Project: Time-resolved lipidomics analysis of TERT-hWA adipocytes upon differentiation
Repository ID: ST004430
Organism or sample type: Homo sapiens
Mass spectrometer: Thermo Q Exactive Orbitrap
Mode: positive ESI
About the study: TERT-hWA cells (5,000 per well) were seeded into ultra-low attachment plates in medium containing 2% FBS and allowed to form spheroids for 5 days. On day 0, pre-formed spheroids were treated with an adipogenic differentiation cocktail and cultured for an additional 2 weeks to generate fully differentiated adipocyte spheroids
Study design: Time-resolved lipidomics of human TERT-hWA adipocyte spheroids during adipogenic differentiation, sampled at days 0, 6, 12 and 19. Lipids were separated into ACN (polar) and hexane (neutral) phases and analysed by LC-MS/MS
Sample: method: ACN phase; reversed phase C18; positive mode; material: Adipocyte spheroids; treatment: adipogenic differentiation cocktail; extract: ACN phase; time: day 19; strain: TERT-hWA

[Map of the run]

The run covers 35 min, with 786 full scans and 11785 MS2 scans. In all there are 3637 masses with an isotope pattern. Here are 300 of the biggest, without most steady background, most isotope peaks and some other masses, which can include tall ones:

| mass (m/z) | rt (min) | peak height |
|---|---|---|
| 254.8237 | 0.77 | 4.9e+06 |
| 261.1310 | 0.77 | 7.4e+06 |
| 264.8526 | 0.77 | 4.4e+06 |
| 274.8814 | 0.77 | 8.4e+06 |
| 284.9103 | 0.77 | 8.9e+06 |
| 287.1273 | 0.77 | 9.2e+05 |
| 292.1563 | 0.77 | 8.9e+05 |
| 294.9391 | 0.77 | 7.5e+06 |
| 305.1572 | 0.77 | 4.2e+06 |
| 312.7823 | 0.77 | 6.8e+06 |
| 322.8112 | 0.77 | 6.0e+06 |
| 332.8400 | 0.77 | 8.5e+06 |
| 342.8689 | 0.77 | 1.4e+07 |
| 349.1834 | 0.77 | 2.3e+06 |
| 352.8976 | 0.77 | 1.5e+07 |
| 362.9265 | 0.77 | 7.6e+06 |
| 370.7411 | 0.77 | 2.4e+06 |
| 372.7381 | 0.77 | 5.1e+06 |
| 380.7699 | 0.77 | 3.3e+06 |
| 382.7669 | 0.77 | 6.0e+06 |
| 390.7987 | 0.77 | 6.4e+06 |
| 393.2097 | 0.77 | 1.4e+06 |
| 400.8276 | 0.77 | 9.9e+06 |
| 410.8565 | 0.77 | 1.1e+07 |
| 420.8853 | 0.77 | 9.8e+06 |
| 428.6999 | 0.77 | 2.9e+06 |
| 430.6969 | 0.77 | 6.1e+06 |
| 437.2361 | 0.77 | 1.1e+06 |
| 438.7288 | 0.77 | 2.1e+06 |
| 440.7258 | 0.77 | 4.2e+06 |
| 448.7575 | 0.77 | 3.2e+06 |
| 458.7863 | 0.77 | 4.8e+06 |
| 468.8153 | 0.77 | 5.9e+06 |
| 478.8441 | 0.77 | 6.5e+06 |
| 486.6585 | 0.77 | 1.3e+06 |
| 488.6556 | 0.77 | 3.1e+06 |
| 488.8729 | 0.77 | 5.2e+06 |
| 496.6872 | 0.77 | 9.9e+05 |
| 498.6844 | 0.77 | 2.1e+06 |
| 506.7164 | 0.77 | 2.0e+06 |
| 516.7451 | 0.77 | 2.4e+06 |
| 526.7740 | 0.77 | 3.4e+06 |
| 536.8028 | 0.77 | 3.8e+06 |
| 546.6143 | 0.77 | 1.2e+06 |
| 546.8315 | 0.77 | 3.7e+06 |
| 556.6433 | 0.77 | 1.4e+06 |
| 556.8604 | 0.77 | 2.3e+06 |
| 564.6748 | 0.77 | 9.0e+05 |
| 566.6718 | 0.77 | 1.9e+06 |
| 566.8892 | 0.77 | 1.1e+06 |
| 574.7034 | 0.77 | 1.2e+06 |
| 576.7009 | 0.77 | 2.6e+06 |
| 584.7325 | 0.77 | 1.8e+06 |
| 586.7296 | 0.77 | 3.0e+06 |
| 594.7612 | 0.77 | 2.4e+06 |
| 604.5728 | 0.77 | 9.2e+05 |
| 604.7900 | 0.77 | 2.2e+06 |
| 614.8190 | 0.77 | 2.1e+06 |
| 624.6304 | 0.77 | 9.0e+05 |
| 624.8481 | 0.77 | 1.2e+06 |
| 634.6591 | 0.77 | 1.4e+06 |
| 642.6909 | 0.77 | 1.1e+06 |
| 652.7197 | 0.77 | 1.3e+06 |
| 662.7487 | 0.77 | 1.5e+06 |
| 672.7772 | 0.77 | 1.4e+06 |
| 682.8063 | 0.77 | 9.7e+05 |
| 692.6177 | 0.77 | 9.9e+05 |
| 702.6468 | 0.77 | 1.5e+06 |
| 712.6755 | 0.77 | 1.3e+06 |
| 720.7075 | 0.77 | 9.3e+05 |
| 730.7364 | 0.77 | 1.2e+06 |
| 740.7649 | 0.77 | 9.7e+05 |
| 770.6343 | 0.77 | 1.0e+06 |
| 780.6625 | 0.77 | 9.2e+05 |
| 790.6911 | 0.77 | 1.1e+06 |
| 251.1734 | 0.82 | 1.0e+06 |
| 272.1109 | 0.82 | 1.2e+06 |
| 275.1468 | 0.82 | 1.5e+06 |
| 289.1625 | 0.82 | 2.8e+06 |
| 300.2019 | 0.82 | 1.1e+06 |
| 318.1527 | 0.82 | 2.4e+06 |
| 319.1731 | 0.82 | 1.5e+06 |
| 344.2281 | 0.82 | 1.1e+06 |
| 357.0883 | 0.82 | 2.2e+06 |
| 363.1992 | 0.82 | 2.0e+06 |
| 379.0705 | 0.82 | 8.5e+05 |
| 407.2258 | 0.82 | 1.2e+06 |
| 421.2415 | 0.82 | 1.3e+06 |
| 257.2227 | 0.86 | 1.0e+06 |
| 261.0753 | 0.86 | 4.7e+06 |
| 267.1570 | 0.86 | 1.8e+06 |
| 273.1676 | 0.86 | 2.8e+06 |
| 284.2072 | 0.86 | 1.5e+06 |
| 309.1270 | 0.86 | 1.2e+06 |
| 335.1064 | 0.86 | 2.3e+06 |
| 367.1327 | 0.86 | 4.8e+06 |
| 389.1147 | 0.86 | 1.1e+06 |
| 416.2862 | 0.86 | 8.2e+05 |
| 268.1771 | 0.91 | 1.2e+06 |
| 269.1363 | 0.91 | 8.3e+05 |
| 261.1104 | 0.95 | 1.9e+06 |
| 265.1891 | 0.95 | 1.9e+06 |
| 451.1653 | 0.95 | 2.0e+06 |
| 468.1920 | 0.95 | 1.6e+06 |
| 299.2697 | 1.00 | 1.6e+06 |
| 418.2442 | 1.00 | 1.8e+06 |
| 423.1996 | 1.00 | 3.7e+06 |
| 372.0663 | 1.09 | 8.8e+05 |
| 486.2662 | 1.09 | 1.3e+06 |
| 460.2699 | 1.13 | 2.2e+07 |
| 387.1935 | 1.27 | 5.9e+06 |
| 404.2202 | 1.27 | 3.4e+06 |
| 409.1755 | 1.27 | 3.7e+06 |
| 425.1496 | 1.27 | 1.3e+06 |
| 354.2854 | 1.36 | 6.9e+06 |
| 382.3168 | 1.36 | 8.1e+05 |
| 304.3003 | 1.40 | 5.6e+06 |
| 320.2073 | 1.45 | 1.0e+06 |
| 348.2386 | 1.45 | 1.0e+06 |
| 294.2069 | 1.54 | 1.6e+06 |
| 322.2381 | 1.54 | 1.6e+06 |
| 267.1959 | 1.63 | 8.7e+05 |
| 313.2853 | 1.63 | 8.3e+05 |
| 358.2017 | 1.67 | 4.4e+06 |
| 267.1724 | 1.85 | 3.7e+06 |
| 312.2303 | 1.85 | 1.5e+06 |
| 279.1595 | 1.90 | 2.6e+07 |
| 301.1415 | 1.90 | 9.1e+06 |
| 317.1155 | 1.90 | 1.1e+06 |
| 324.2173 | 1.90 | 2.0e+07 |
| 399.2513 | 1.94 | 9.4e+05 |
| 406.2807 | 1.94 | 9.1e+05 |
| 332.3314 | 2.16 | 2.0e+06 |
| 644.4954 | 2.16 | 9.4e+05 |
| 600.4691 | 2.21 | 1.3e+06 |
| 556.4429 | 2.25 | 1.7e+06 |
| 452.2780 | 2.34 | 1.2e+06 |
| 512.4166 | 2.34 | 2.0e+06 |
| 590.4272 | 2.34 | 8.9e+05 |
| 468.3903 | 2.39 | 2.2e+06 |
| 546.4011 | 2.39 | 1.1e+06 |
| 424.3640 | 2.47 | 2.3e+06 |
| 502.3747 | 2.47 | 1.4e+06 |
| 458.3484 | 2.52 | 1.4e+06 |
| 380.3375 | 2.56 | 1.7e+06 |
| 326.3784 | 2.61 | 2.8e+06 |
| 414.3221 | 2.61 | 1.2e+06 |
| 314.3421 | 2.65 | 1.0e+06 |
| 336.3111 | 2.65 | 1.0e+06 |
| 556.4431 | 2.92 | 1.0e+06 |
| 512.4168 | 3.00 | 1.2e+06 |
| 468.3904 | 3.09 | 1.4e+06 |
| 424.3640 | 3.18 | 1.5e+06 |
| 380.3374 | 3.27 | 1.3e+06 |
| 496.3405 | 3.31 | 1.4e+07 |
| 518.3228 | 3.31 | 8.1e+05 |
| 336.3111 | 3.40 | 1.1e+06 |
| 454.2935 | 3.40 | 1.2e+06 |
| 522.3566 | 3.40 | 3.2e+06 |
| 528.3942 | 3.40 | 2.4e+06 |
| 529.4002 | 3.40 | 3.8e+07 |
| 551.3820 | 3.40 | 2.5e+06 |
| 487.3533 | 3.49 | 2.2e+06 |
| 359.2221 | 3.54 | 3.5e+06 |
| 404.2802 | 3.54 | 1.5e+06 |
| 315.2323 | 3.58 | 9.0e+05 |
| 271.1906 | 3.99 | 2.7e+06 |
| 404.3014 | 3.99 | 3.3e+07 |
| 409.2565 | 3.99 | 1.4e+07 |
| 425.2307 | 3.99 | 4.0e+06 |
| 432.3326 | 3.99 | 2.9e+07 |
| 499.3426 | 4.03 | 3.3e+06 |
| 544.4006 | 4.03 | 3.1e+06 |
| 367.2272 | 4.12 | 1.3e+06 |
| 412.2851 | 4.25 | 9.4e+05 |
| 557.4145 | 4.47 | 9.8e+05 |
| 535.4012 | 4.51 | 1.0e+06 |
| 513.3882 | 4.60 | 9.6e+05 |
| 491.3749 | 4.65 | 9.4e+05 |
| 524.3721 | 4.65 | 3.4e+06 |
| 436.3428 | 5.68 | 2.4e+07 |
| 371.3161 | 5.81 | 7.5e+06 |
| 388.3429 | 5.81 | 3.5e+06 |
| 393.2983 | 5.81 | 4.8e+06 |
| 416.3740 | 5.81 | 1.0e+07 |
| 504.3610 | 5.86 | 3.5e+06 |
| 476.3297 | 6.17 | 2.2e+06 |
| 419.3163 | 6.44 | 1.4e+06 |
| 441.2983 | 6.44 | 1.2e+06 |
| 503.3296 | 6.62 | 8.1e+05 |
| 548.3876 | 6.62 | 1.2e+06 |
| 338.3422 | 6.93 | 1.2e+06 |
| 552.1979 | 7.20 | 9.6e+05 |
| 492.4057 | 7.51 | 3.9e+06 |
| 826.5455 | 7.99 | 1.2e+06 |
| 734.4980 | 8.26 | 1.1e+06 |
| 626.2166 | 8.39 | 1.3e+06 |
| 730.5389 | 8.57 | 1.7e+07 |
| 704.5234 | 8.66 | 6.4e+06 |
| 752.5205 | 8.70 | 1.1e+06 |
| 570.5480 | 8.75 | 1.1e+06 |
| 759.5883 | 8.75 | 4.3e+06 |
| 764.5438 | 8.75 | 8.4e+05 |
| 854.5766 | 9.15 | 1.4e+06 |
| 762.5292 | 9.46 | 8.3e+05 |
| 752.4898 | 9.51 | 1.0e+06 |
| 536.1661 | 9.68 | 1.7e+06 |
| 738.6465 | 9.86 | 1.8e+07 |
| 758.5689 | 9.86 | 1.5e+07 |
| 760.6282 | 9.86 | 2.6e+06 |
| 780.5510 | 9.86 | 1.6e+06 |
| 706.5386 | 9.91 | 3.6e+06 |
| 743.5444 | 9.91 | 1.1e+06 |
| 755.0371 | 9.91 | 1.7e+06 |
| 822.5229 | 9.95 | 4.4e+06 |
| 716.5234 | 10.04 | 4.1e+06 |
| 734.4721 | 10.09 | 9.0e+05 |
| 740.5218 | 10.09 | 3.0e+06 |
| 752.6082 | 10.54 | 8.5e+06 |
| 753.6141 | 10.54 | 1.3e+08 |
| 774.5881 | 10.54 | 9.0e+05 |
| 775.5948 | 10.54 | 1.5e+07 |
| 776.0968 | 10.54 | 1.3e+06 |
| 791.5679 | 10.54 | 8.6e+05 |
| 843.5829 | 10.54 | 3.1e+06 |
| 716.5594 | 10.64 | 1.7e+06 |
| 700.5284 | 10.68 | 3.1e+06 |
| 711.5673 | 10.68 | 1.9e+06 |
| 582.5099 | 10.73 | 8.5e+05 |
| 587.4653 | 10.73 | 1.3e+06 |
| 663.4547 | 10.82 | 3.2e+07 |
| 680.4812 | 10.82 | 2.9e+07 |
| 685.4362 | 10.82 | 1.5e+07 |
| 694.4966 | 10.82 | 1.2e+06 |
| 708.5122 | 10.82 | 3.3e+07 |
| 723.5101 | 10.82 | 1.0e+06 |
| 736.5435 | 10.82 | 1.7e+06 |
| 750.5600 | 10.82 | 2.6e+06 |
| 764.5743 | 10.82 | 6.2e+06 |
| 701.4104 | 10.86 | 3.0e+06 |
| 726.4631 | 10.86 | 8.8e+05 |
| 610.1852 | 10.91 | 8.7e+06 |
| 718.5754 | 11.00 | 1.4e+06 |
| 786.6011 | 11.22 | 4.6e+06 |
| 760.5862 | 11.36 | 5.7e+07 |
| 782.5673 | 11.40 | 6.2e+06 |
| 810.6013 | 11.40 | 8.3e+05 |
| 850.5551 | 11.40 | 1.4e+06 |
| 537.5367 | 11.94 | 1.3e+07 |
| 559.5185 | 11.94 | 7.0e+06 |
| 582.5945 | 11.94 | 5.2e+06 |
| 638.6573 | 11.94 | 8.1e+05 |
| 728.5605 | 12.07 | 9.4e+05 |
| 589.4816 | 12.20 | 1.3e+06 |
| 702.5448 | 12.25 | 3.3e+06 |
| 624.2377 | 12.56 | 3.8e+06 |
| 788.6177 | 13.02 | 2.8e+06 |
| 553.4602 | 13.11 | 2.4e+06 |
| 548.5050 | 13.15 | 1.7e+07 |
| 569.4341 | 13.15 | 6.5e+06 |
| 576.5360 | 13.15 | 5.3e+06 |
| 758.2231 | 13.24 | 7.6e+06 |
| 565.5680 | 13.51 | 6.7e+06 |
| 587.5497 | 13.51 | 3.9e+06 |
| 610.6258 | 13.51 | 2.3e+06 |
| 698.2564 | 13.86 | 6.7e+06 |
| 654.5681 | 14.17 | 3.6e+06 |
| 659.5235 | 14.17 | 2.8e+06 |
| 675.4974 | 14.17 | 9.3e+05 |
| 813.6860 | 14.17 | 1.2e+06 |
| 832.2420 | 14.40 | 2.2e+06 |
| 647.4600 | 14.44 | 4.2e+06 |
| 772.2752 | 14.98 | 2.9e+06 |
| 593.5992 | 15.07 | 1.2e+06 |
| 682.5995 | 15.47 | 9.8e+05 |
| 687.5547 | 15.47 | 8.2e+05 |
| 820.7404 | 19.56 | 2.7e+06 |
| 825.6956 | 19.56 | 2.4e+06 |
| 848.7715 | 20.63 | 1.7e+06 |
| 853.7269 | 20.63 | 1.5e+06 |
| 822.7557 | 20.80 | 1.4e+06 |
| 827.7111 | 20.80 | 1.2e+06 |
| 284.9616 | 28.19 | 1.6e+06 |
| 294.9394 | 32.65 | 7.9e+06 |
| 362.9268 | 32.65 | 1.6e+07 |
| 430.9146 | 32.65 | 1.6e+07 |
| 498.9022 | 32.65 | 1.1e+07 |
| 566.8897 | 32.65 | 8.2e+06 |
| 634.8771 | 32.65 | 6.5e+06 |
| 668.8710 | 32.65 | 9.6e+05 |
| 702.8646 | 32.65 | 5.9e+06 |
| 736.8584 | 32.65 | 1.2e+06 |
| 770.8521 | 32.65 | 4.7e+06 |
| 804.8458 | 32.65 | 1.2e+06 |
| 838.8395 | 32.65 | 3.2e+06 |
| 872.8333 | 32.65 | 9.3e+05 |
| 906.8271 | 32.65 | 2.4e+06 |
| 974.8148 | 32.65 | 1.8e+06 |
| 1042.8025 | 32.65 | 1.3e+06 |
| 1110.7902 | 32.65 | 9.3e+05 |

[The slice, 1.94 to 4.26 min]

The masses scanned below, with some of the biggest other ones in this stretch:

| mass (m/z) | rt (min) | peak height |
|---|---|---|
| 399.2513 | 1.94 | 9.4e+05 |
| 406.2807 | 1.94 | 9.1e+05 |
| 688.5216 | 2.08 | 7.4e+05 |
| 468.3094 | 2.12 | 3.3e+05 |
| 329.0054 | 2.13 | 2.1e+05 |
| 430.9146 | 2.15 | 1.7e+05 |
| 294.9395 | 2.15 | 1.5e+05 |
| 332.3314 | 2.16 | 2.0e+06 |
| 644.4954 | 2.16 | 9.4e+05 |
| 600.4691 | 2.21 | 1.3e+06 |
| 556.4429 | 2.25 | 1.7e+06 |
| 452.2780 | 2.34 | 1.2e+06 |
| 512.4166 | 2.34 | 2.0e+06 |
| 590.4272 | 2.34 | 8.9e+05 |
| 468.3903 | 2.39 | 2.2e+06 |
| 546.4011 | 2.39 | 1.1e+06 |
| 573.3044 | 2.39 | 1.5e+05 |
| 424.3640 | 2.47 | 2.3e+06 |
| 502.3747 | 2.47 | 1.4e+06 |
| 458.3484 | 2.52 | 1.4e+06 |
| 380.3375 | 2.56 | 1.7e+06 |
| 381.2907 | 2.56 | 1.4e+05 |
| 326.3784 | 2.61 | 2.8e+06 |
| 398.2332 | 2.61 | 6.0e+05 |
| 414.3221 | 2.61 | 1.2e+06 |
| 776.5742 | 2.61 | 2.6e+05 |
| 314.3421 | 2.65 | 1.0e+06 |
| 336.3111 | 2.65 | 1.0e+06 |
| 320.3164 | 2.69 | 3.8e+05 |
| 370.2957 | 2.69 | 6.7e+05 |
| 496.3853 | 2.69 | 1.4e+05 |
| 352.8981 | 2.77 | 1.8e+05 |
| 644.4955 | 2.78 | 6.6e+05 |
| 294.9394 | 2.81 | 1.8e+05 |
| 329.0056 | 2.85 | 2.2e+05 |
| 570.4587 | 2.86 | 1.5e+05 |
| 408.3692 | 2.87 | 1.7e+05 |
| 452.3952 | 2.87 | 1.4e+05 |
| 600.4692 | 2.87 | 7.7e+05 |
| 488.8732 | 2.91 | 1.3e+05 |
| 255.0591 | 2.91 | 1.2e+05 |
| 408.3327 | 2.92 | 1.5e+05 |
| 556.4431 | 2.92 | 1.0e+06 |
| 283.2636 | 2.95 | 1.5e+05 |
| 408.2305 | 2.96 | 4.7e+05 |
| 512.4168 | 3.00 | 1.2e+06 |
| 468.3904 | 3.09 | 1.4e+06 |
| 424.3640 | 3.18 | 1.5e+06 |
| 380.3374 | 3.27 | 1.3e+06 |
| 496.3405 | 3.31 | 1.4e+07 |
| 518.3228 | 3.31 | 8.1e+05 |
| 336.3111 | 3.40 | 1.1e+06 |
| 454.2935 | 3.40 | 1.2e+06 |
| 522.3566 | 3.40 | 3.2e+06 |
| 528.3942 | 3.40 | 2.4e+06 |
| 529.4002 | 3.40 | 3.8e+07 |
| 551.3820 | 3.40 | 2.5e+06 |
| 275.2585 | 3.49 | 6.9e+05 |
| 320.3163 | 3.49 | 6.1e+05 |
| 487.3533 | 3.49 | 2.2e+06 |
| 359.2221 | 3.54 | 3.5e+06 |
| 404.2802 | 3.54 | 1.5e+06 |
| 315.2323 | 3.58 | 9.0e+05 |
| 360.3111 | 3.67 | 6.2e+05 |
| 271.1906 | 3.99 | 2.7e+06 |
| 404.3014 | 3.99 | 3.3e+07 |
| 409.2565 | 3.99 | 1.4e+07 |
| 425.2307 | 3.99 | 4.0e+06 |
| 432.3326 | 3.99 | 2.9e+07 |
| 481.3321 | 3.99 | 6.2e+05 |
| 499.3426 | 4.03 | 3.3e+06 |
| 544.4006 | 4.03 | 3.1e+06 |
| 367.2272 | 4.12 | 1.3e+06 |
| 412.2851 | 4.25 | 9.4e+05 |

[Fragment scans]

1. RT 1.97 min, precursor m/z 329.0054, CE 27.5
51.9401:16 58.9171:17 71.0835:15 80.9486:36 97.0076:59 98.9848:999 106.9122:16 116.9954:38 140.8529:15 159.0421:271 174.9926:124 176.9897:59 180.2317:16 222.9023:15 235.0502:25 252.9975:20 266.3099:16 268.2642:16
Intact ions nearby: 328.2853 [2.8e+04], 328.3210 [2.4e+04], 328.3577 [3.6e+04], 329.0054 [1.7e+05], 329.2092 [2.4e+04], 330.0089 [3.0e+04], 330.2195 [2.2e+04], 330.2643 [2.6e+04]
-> Composition C9H19Cl3O4P+; not identified further. The selected precursor is its M+2 isotope peak.

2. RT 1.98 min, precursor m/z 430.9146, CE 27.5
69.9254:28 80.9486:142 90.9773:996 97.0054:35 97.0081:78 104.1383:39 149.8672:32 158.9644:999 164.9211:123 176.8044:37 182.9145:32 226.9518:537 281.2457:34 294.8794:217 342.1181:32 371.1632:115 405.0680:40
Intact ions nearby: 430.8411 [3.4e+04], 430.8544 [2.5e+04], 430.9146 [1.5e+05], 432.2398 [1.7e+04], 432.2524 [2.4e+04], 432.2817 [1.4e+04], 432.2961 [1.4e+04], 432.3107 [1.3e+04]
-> Likely salt cluster ion. Estimated probability 0.84.

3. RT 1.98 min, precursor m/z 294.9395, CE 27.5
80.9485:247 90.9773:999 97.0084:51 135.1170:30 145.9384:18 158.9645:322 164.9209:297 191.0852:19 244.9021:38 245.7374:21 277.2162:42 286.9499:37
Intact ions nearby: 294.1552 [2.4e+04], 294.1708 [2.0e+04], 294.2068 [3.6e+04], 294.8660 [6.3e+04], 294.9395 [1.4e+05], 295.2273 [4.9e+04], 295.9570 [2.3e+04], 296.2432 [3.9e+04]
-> Likely salt cluster ion. Estimated probability 0.80. The spectrum may be mixed.

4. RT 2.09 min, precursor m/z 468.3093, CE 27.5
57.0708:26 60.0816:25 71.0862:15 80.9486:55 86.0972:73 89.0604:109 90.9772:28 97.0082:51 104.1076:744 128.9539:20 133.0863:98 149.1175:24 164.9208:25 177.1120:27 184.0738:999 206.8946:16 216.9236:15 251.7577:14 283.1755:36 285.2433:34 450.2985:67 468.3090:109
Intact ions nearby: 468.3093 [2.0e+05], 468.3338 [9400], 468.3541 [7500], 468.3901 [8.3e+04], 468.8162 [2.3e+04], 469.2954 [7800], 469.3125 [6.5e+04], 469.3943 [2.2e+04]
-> Lipid: LPC 14:0 (C22H46NO7P, [M+H]+). Branching and the place of the chain on the backbone are not determined.
Assigned peaks: m/z 468.3090 C22H47NO7P+ (precursor); m/z 450.2985 C22H45NO6P+ (loss of H2O); m/z 184.0738 C5H15NO4P+; m/z 133.0863 C6H13O3+; m/z 104.1076 C5H14NO+; m/z 89.0604 C4H9O2+; m/z 86.0972 C5H12N+

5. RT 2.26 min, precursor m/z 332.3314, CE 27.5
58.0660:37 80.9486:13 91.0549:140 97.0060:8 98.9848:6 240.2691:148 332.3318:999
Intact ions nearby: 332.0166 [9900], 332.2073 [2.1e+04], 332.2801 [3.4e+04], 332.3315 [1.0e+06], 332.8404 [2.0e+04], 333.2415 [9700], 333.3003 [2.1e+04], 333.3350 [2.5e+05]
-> [M]+ of C23H42N: Benzyl-dimethyl-tetradecylammonium, CCCCCCCCCCCCCC[N+](C)(C)Cc1ccccc1, or an isomer much like it. Estimated probability 0.95. Likely class: Benzene and substituted derivatives.
Assigned peaks: m/z 332.3318 C23H42N+ (precursor); m/z 240.2691 C16H34N+ (loss of C7H8); m/z 91.0549 C7H7+; m/z 58.0660 C3H8N+

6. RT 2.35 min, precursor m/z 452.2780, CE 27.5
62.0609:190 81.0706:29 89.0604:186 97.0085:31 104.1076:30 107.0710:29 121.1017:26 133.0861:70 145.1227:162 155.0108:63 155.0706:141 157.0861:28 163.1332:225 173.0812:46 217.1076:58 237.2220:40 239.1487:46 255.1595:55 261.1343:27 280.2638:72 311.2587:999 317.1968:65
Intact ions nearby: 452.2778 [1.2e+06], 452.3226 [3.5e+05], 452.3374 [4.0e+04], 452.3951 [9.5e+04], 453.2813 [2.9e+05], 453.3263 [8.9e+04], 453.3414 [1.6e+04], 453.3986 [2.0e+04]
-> lysophosphatidylethanolamine; LPE 16:1; C21H42NO7P; [M+H]+.
Assigned peaks: m/z 311.2587 C19H35O3+; m/z 280.2638 C18H34NO+; m/z 255.1595 C14H23O4+; m/z 173.0812 C8H13O4+; m/z 163.1332 C8H19O3+; m/z 155.0706 C8H11O3+; m/z 155.0108 C3H8O5P+; m/z 145.1227 C8H17O2+; m/z 133.0861 C6H13O3+; m/z 89.0604 C4H9O2+; m/z 62.0609 C2H8NO+

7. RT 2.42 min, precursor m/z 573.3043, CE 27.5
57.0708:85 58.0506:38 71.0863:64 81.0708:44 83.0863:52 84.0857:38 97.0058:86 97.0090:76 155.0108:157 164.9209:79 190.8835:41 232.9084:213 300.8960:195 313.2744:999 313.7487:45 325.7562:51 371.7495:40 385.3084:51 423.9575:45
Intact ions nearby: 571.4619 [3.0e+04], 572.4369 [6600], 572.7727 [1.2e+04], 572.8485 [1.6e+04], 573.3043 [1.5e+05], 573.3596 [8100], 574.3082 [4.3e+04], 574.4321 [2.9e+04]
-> Probably LPI 16:0, C25H49O12P, as [M+H]+. Estimated probability 0.84.
Assigned peaks: m/z 313.2744 C19H37O3+; m/z 155.0108 C3H8O5P+; m/z 97.0058 CH6O3P+; m/z 83.0863 C6H11+; m/z 81.0708 C6H9+; m/z 71.0863 C5H11+; m/z 57.0708 C4H9+

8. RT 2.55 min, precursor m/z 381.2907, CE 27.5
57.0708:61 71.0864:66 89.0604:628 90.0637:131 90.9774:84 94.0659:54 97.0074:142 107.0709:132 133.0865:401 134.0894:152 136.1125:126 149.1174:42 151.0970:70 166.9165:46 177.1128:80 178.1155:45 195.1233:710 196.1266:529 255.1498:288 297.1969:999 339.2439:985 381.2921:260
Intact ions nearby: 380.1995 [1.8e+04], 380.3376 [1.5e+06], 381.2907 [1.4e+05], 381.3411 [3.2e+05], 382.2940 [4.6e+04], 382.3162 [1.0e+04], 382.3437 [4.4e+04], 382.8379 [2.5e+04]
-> Neutral losses: C3H6 to 339.2439. By mass alone: 151.0970 C6H15O4+, 136.1125 C9H14N+, 133.0865 C6H13O3+, 107.0709 C4H11O3+, 89.0604 C4H9O2+. Commonly read as 133.0865 (polyethylene glycol unit), 89.0604 (polyethylene glycol unit), though other structures fit. No formula scored well. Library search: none. The spectrum may be mixed.

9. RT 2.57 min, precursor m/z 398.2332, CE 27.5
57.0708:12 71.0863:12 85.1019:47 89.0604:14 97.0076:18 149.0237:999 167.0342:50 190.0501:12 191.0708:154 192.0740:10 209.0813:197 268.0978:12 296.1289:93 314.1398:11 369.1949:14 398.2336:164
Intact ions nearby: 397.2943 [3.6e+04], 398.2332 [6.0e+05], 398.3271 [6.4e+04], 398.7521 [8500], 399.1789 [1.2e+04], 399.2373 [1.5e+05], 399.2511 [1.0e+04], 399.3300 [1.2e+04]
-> Composition C24H32NO4+; not identified further. Estimated probability 1.00. Likely class: Benzene and substituted derivatives.
Assigned peaks: m/z 398.2336 C24H32NO4+ (precursor); m/z 296.1289 C18H18NO3+; m/z 209.0813 C11H13O4+; m/z 191.0708 C11H11O3+; m/z 167.0342 C8H7O4+; m/z 149.0237 C8H5O3+; m/z 85.1019 C6H13+

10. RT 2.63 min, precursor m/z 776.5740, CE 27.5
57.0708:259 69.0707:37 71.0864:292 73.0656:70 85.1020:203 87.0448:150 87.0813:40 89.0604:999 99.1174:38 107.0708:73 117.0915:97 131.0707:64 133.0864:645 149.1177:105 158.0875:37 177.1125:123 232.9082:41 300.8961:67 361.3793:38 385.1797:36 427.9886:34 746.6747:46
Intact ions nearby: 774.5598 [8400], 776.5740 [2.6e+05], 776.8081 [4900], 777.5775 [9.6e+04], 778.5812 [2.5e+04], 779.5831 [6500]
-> Likely formula C38H78O14 ([M+NH4]+, ion C38H82NO14+). Estimated probability 0.91. Likely class: Organooxygen compounds.
Assigned peaks: m/z 177.1125 C8H17O4+; m/z 149.1177 C7H17O3+; m/z 133.0864 C6H13O3+; m/z 131.0707 C6H11O3+; m/z 117.0915 C6H13O2+; m/z 107.0708 C4H11O3+; m/z 89.0604 C4H9O2+; m/z 87.0448 C4H7O2+; m/z 85.1020 C6H13+; m/z 73.0656 C4H9O+; m/z 71.0864 C5H11+; m/z 57.0708 C4H9+
Ranked candidates for C38H78O14 [M+NH4]+: CCCCCCCCCCCCOCCOCCOCCOCCOCCOCCOCCOCCOCCOCCOCCOCCOCCO 47%; something else 53%

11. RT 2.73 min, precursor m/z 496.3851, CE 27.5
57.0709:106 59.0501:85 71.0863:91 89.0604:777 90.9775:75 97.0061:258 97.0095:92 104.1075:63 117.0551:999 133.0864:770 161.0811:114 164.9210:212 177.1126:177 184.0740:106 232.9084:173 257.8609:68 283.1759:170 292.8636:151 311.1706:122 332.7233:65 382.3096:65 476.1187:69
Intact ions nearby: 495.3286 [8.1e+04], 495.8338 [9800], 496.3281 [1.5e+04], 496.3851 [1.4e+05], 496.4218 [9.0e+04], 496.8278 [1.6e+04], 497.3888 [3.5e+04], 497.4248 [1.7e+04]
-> Likely formula C25H50O8 ([M+NH4]+, ion C25H54NO8+). Estimated probability 0.92. Likely class: Carboxylic acids and derivatives.
Assigned peaks: m/z 311.1706 C13H27O8+; m/z 283.1759 C12H27O7+; m/z 177.1126 C8H17O4+; m/z 161.0811 C7H13O4+; m/z 133.0864 C6H13O3+; m/z 117.0551 C5H9O3+; m/z 89.0604 C4H9O2+; m/z 71.0863 C5H11+; m/z 59.0501 C3H7O+; m/z 57.0709 C4H9+
Ranked candidates for C25H50O8 [M+NH4]+: CCCCCCCCCCCCOCCOCCOCCOCCOCCOCC(=O)OC 51%; something else 49%

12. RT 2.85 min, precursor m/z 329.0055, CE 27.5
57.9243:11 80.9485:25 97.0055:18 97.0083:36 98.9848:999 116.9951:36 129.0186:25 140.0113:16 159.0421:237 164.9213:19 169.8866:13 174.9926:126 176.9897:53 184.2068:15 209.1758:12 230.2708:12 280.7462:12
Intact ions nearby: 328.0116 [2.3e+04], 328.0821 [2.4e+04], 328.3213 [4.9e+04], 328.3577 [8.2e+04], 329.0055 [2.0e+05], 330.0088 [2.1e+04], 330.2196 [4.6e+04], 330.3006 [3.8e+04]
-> Tentative composition C9H19Cl3O4P+. The selected precursor is its M+2 isotope peak.

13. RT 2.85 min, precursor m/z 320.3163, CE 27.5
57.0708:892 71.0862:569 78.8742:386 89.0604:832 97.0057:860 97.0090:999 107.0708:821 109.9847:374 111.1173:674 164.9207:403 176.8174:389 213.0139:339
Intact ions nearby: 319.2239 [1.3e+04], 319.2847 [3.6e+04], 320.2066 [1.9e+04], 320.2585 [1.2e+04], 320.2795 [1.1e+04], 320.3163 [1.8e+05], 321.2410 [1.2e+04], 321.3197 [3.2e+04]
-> Likely formula C18H38O3 ([M+NH4]+, ion C18H42NO3+). Estimated probability 0.71.
Assigned peaks: m/z 111.1173 C8H15+; m/z 107.0708 C4H11O3+; m/z 71.0862 C5H11+; m/z 57.0708 C4H9+
Ranked candidates for C18H38O3 [M+NH4]+: 2-(2-tetradecoxyethoxy)ethanol, CCCCCCCCCCCCCCOCCOCCO 12%; CC(C)CCCCCCCCCCCOCCOCCO (in silico) 3%; something else 85%

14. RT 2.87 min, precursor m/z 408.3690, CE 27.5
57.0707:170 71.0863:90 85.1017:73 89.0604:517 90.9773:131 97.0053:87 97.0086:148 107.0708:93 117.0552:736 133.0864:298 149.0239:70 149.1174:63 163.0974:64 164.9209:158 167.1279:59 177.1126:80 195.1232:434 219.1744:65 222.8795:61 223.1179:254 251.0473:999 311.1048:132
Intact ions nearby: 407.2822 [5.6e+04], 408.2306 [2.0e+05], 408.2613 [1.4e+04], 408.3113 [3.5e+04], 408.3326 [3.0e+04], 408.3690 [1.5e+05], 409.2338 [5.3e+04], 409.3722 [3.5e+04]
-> Tentative composition C22H50NO5+. The call may need more than this one scan. Estimated probability 0.72. The spectrum may be mixed.
Assigned peaks: m/z 219.1744 C15H23O+; m/z 195.1232 C8H19O5+; m/z 163.0974 C7H15O4+; m/z 149.1174 C7H17O3+; m/z 117.0552 C5H9O3+; m/z 107.0708 C4H11O3+; m/z 85.1017 C6H13+; m/z 71.0863 C5H11+; m/z 57.0707 C4H9+
Ranked candidates for C22H46O5 [M+NH4]+: 2-[2-[2-(2-tetradecoxyethoxy)ethoxy]ethoxy]ethanol, CCCCCCCCCCCCCCOCCOCCOCCOCCO 19%; something else 81%

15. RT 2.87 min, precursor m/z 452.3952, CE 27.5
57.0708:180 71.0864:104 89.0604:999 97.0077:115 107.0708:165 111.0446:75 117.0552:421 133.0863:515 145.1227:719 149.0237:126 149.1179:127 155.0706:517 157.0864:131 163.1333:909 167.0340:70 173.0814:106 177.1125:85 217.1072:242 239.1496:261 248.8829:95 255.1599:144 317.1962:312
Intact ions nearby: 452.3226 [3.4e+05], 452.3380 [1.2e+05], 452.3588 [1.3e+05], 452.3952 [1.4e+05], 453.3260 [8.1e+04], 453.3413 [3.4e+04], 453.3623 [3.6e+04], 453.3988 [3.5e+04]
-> Likely formula C24H50O6 ([M+NH4]+, ion C24H54NO6+). This scan alone may not settle the call. Estimated probability 0.75. The spectrum may be mixed.
Assigned peaks: m/z 239.1496 C10H23O6+; m/z 173.0814 C8H13O4+; m/z 163.1333 C8H19O3+; m/z 157.0864 C8H13O3+; m/z 155.0706 C8H11O3+; m/z 149.1179 C7H17O3+; m/z 145.1227 C8H17O2+; m/z 117.0552 C5H9O3+; m/z 111.0446 C6H7O2+; m/z 107.0708 C4H11O3+; m/z 71.0864 C5H11+; m/z 57.0708 C4H9+
Ranked candidates for C24H50O6 [M+NH4]+: CCCCCCCCCCCCCCOCCOCCOCCOCCOCCO 21%; CCCCCCCCCCOCCOCCOCCOCCOCCOCCCC 6%; something else 73%

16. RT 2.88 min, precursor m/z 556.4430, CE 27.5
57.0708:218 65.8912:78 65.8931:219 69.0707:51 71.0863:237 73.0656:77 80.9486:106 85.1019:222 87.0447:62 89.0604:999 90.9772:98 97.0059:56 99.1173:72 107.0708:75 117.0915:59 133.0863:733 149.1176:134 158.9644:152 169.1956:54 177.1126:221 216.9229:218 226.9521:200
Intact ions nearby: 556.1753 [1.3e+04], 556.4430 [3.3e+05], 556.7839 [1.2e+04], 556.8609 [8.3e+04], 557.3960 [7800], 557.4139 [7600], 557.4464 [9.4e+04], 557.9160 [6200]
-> Likely Octaethylene glycol monododecyl ether, CCCCCCCCCCCCOCCOCCOCCOCCOCCOCCOCCOCCO or a close isomer (C28H58O9, [M+NH4]+). Estimated probability 0.71. Likely class: Organooxygen compounds.
Assigned peaks: m/z 177.1126 C8H17O4+; m/z 169.1956 C12H25+; m/z 149.1176 C7H17O3+; m/z 133.0863 C6H13O3+; m/z 117.0915 C6H13O2+; m/z 107.0708 C4H11O3+; m/z 99.1173 C7H15+; m/z 89.0604 C4H9O2+; m/z 87.0447 C4H7O2+; m/z 85.1019 C6H13+; m/z 73.0656 C4H9O+; m/z 71.0863 C5H11+; m/z 69.0707 C5H9+; m/z 57.0708 C4H9+

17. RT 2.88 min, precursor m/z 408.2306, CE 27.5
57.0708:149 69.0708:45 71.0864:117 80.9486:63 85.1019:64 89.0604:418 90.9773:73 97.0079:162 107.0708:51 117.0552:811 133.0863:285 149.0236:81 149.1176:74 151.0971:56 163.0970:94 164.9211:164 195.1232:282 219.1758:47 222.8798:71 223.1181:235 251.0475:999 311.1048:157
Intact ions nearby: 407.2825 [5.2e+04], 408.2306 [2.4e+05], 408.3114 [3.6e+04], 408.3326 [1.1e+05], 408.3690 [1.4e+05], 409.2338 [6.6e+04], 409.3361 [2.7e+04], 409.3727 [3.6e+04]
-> By mass alone: 163.0970 C7H15O4+, 151.0971 C6H15O4+, 149.1176 C7H17O3+, 133.0863 C6H13O3+, 117.0552 C5H9O3+, 107.0708 C4H11O3+, 89.0604 C4H9O2+, 85.1019 C6H13+. Commonly read as 133.0863 (polyethylene glycol unit), 89.0604 (polyethylene glycol unit), though other structures fit. No formula scored well. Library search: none. The spectrum may be mixed.

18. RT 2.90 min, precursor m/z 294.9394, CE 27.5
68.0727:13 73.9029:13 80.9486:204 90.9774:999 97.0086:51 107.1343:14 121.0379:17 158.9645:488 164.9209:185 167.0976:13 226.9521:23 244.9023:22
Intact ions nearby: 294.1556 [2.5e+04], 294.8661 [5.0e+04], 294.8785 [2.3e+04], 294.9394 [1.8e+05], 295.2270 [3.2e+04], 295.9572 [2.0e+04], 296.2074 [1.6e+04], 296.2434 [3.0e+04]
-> Likely salt cluster ion. Estimated probability 0.80.

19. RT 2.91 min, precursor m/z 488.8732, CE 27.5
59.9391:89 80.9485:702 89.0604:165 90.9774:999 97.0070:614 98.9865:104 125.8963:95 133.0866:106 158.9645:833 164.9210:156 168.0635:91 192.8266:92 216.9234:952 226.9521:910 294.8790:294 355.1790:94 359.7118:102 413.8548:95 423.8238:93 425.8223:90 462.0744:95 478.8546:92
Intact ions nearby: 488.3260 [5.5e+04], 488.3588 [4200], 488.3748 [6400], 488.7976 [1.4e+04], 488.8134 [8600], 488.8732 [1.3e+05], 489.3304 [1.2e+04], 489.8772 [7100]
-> Likely inorganic or metal-containing ion. Estimated probability 0.80.

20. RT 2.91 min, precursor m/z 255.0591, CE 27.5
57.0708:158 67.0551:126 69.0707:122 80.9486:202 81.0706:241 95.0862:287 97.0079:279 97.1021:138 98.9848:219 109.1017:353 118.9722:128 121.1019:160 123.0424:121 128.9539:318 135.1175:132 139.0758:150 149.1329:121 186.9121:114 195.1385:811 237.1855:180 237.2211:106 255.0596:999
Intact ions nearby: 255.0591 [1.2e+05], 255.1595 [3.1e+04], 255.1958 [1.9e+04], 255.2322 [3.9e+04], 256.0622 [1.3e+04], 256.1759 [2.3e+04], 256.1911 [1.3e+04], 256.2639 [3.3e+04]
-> No formula scored well. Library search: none. The spectrum may be mixed.

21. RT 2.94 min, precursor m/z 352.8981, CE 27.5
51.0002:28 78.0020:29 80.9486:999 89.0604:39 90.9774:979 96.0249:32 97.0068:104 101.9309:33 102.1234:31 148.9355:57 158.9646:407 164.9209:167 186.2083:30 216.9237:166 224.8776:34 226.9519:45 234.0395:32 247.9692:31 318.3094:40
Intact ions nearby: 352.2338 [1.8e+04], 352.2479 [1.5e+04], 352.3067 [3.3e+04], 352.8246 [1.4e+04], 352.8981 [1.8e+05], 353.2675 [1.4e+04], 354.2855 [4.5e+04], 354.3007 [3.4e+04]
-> Likely inorganic or metal-containing ion. Estimated probability 0.80.

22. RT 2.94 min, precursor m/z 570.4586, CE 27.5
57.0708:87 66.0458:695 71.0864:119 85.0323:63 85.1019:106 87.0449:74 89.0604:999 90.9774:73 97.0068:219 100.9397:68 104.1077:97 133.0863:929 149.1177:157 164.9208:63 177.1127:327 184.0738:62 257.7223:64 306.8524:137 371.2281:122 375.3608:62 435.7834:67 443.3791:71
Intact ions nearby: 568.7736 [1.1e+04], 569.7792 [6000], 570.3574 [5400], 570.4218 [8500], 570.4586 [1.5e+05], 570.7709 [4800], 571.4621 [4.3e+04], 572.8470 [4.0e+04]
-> Likely formula C29H60O9 ([M+NH4]+, ion C29H64NO9+). Estimated probability 0.87. Likely class: Organooxygen compounds.
Assigned peaks: m/z 371.2281 C16H35O9+; m/z 177.1127 C8H17O4+; m/z 149.1177 C7H17O3+; m/z 133.0863 C6H13O3+; m/z 89.0604 C4H9O2+; m/z 87.0449 C4H7O2+; m/z 85.1019 C6H13+; m/z 71.0864 C5H11+; m/z 57.0708 C4H9+
Ranked candidates for C29H60O9 [M+NH4]+: CCCCCCCCCCCCCOCCOCCOCCOCCOCCOCCOCCOCCO 17%; CCCCCCCCCCCC(C)OCCOCCOCCOCCOCCOCCOCCOCCO 10%; CCCCCCCCCCOCCOCCOCCOCCOCCOCCOCCOCCOC(C)C 5%; CC(C)CCCCCCCCCCOCCOCCOCCOCCOCCOCCOCCOCCO 3%; something else 65%

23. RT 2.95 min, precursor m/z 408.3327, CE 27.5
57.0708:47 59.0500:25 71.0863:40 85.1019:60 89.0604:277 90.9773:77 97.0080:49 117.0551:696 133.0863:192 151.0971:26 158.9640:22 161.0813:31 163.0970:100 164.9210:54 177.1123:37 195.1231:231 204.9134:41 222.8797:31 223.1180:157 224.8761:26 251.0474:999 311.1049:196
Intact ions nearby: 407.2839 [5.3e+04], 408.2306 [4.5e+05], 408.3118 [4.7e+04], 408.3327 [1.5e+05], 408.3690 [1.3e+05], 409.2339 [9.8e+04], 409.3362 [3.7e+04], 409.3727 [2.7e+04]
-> Likely formula C21H42O6 ([M+NH4]+, ion C21H46NO6+). Estimated probability 0.81. Likely class: Carboxylic acids and derivatives. The spectrum may be mixed.
Assigned peaks: m/z 223.1180 C9H19O6+; m/z 195.1231 C8H19O5+; m/z 163.0970 C7H15O4+; m/z 117.0551 C5H9O3+; m/z 85.1019 C6H13+; m/z 71.0863 C5H11+; m/z 57.0708 C4H9+
Ranked candidates for C21H42O6 [M+NH4]+: methyl 2-[2-[2-(2-dodecoxyethoxy)ethoxy]ethoxy]acetate, CCCCCCCCCCCCOCCOCCOCCOCC(=O)OC 43%; something else 57%

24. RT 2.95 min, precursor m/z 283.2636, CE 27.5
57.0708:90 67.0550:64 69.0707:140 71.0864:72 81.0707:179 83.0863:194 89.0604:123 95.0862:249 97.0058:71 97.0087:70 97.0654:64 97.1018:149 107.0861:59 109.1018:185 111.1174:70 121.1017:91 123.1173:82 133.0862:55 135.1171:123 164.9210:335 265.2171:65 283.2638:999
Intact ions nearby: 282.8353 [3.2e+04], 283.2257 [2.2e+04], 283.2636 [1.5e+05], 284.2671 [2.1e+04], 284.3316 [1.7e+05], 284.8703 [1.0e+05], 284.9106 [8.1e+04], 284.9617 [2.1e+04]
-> Likely formula C18H34O2 ([M+H]+, ion C18H35O2+). Estimated probability 0.78.
Assigned peaks: m/z 283.2638 C18H35O2+ (precursor); m/z 135.1171 C10H15+; m/z 123.1173 C9H15+; m/z 121.1017 C9H13+; m/z 111.1174 C8H15+; m/z 109.1018 C8H13+; m/z 107.0861 C8H11+; m/z 97.1018 C7H13+; m/z 97.0654 C6H9O+; m/z 95.0862 C7H11+; m/z 83.0863 C6H11+; m/z 81.0707 C6H9+; m/z 71.0864 C5H11+; m/z 69.0707 C5H9+; m/z 67.0550 C5H7+; m/z 57.0708 C4H9+

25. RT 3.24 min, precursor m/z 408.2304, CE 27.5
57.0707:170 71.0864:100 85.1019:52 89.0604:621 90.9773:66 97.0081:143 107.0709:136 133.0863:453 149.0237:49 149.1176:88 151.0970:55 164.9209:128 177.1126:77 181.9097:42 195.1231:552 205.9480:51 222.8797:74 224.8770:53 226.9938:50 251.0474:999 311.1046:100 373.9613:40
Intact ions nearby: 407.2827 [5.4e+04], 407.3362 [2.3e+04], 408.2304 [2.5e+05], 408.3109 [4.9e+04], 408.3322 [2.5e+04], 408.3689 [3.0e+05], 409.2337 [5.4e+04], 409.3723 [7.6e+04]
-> By mass alone: 151.0970 C6H15O4+, 149.1176 C7H17O3+, 133.0863 C6H13O3+, 107.0709 C4H11O3+, 89.0604 C4H9O2+, 85.1019 C6H13+. Commonly read as 133.0863 (polyethylene glycol unit), 89.0604 (polyethylene glycol unit), though other structures fit. No formula scored well. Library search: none. The spectrum may be mixed.

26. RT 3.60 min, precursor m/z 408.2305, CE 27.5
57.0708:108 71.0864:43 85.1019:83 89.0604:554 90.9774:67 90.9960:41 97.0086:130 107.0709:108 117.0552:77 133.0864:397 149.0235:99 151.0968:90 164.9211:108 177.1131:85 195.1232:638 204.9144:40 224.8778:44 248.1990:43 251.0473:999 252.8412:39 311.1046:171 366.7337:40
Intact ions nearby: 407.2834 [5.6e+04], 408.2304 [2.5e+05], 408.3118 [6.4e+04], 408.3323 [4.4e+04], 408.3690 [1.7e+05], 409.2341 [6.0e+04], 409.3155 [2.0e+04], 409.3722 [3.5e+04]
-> By mass alone: 151.0968 C6H15O4+, 149.0235 C8H5O3+, 133.0864 C6H13O3+, 117.0552 C5H9O3+, 107.0709 C4H11O3+, 89.0604 C4H9O2+, 85.1019 C6H13+. Commonly read as 133.0864 (polyethylene glycol unit), 89.0604 (polyethylene glycol unit), though other structures fit. No formula scored well. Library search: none. The spectrum may be mixed.

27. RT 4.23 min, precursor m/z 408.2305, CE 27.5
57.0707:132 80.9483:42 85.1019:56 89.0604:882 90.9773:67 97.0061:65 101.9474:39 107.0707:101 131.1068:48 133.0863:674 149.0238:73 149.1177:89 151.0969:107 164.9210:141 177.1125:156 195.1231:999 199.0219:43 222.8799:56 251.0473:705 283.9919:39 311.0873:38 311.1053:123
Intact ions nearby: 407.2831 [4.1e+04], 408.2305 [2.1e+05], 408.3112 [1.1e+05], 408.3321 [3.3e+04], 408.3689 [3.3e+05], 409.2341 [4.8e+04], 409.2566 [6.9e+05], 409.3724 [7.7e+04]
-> By mass alone: 151.0969 C6H15O4+, 149.1177 C7H17O3+, 133.0863 C6H13O3+, 107.0707 C4H11O3+, 89.0604 C4H9O2+, 85.1019 C6H13+. Commonly read as 133.0863 (polyethylene glycol unit), 89.0604 (polyethylene glycol unit), though other structures fit. No formula scored well. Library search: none. The spectrum may be mixed.

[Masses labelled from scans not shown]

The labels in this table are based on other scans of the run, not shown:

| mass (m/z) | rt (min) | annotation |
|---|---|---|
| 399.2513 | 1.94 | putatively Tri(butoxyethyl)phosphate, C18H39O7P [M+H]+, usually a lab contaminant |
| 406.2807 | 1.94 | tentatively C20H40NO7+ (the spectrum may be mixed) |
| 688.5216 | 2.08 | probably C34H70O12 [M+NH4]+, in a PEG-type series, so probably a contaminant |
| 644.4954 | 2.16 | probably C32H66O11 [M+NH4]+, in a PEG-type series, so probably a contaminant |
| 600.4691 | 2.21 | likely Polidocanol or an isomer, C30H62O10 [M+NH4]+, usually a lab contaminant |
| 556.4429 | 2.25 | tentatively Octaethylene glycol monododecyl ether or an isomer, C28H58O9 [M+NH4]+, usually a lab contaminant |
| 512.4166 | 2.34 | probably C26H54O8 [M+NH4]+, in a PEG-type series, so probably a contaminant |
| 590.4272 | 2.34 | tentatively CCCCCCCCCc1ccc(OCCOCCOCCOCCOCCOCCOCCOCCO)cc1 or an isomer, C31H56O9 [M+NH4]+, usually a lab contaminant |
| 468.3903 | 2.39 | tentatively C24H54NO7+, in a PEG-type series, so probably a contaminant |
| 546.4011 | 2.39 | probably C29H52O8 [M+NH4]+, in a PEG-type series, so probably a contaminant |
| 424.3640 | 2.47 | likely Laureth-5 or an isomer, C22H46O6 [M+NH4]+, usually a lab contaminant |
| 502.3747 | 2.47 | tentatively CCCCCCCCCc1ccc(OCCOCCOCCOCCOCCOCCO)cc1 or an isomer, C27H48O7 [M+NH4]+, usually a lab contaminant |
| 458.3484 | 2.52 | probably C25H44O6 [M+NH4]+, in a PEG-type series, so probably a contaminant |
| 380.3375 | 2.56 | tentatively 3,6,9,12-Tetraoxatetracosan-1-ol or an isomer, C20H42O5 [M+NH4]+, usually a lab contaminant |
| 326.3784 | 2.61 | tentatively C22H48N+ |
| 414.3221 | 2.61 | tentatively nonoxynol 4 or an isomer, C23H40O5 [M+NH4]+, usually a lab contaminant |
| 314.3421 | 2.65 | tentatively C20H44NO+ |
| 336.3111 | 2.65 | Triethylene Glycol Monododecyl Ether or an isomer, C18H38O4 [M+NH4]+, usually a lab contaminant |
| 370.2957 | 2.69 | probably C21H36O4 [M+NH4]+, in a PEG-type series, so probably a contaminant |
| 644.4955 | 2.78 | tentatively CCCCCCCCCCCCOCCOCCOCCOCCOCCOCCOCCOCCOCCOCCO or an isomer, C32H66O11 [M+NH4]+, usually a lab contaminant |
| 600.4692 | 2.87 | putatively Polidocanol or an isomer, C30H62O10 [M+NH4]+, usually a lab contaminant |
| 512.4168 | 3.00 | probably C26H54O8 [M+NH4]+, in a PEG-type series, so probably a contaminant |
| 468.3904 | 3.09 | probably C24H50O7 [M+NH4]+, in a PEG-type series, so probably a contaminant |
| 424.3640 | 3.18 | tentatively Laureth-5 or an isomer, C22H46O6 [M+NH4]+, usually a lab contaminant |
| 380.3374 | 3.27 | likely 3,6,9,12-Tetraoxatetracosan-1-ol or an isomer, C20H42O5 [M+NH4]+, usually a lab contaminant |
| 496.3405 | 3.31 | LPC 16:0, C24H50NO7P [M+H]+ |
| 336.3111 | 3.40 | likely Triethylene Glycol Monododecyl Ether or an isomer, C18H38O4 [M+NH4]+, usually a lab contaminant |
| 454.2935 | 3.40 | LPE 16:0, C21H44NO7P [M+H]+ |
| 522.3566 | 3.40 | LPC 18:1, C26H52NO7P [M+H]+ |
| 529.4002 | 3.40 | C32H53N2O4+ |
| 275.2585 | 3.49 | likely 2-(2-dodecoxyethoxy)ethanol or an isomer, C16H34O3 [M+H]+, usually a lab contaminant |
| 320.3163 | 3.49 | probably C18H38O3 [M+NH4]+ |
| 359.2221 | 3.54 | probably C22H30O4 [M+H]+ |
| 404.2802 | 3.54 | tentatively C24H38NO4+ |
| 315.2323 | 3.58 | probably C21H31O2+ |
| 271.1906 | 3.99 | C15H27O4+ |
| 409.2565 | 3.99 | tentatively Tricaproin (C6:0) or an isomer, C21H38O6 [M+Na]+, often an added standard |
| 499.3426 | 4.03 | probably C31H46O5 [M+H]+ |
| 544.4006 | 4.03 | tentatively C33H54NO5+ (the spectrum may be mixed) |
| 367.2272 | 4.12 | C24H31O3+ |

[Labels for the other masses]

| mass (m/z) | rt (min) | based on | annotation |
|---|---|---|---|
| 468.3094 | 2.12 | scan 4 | LPC 14:0, C22H46NO7P [M+H]+ |
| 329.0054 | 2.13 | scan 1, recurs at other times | perhaps an isotope peak of C9H19Cl3O4P+ (perhaps background, or a peak's tail) |
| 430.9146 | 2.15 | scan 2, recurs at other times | probably a salt cluster ion (perhaps background, or a peak's tail) |
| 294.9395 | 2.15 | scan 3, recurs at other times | probably a salt cluster ion (perhaps background, or a peak's tail) |
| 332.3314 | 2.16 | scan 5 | Benzyl-dimethyl-tetradecylammonium or an isomer, C23H42N [M]+, usually a lab contaminant |
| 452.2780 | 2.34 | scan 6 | LPE 16:1, C21H42NO7P [M+H]+ |
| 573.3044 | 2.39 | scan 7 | likely LPI 16:0, C25H49O12P [M+H]+ |
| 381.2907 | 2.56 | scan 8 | unknown |
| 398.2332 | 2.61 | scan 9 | C24H32NO4+ |
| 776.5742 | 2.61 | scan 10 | probably C38H78O14 [M+NH4]+, in a PEG-type series, so probably a contaminant |
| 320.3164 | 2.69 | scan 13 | probably C18H38O3 [M+NH4]+ |
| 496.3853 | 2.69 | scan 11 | probably C25H50O8 [M+NH4]+ |
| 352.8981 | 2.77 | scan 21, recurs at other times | probably an inorganic or metal-containing ion (perhaps background, or a peak's tail) |
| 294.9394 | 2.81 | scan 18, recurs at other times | probably a salt cluster ion (perhaps background, or a peak's tail) |
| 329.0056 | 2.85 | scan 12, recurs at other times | perhaps an isotope peak of C9H19Cl3O4P+ (perhaps background, or a peak's tail) |
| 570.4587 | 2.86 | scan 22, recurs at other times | probably C29H60O9 [M+NH4]+ (perhaps background, or a peak's tail) |
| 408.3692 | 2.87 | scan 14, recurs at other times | tentatively C22H50NO5+ (the spectrum may be mixed) (perhaps background, or a peak's tail) |
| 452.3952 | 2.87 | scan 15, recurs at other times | probably C24H50O6 [M+NH4]+ (the spectrum may be mixed) (perhaps background, or a peak's tail) |
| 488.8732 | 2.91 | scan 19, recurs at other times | probably an inorganic or metal-containing ion (perhaps background, or a peak's tail) |
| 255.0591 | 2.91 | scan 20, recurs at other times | unknown (perhaps background, or a peak's tail) |
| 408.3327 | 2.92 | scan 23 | probably C21H42O6 [M+NH4]+ (the spectrum may be mixed) |
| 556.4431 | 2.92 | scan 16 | likely Octaethylene glycol monododecyl ether or an isomer, C28H58O9 [M+NH4]+, usually a lab contaminant |
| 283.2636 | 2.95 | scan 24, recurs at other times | probably C18H34O2 [M+H]+ (perhaps background, or a peak's tail) |
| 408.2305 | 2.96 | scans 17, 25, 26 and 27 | unknown |
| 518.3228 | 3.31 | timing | probably [M+Na]+ of the molecule that gives 496.3405 (LPC 16:0) |
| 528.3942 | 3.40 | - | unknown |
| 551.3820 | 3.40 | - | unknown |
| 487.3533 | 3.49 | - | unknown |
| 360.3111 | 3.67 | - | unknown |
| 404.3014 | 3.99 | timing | probably [M+NH4]+ of the molecule that gives 409.2565 (tentatively Tricaproin (C6:0) or an isomer), often an added standard |
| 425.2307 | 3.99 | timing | probably [M+K]+ of the molecule that gives 409.2565 (tentatively Tricaproin (C6:0) or an isomer), often an added standard |
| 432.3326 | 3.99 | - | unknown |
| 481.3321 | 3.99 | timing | probably [M+H-H2O]+ of the molecule that gives 499.3426 (C31H46O5) |
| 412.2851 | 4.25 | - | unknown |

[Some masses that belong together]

- At 3.31 min, 2 masses probably come from one molecule, LPC 16:0 (C24H50NO7P): 496.3405 [M+H]+ and 518.3228 [M+Na]+.
- At 3.99 min, 3 masses probably come from one molecule, tentatively Tricaproin (C6:0) or an isomer (C21H38O6), often an added standard: 409.2565 [M+Na]+, 404.3014 [M+NH4]+ and 425.2307 [M+K]+.
- At 4.03 min, 2 masses probably come from one molecule, C31H46O5: 499.3426 [M+H]+ and 481.3321 [M+H-H2O]+.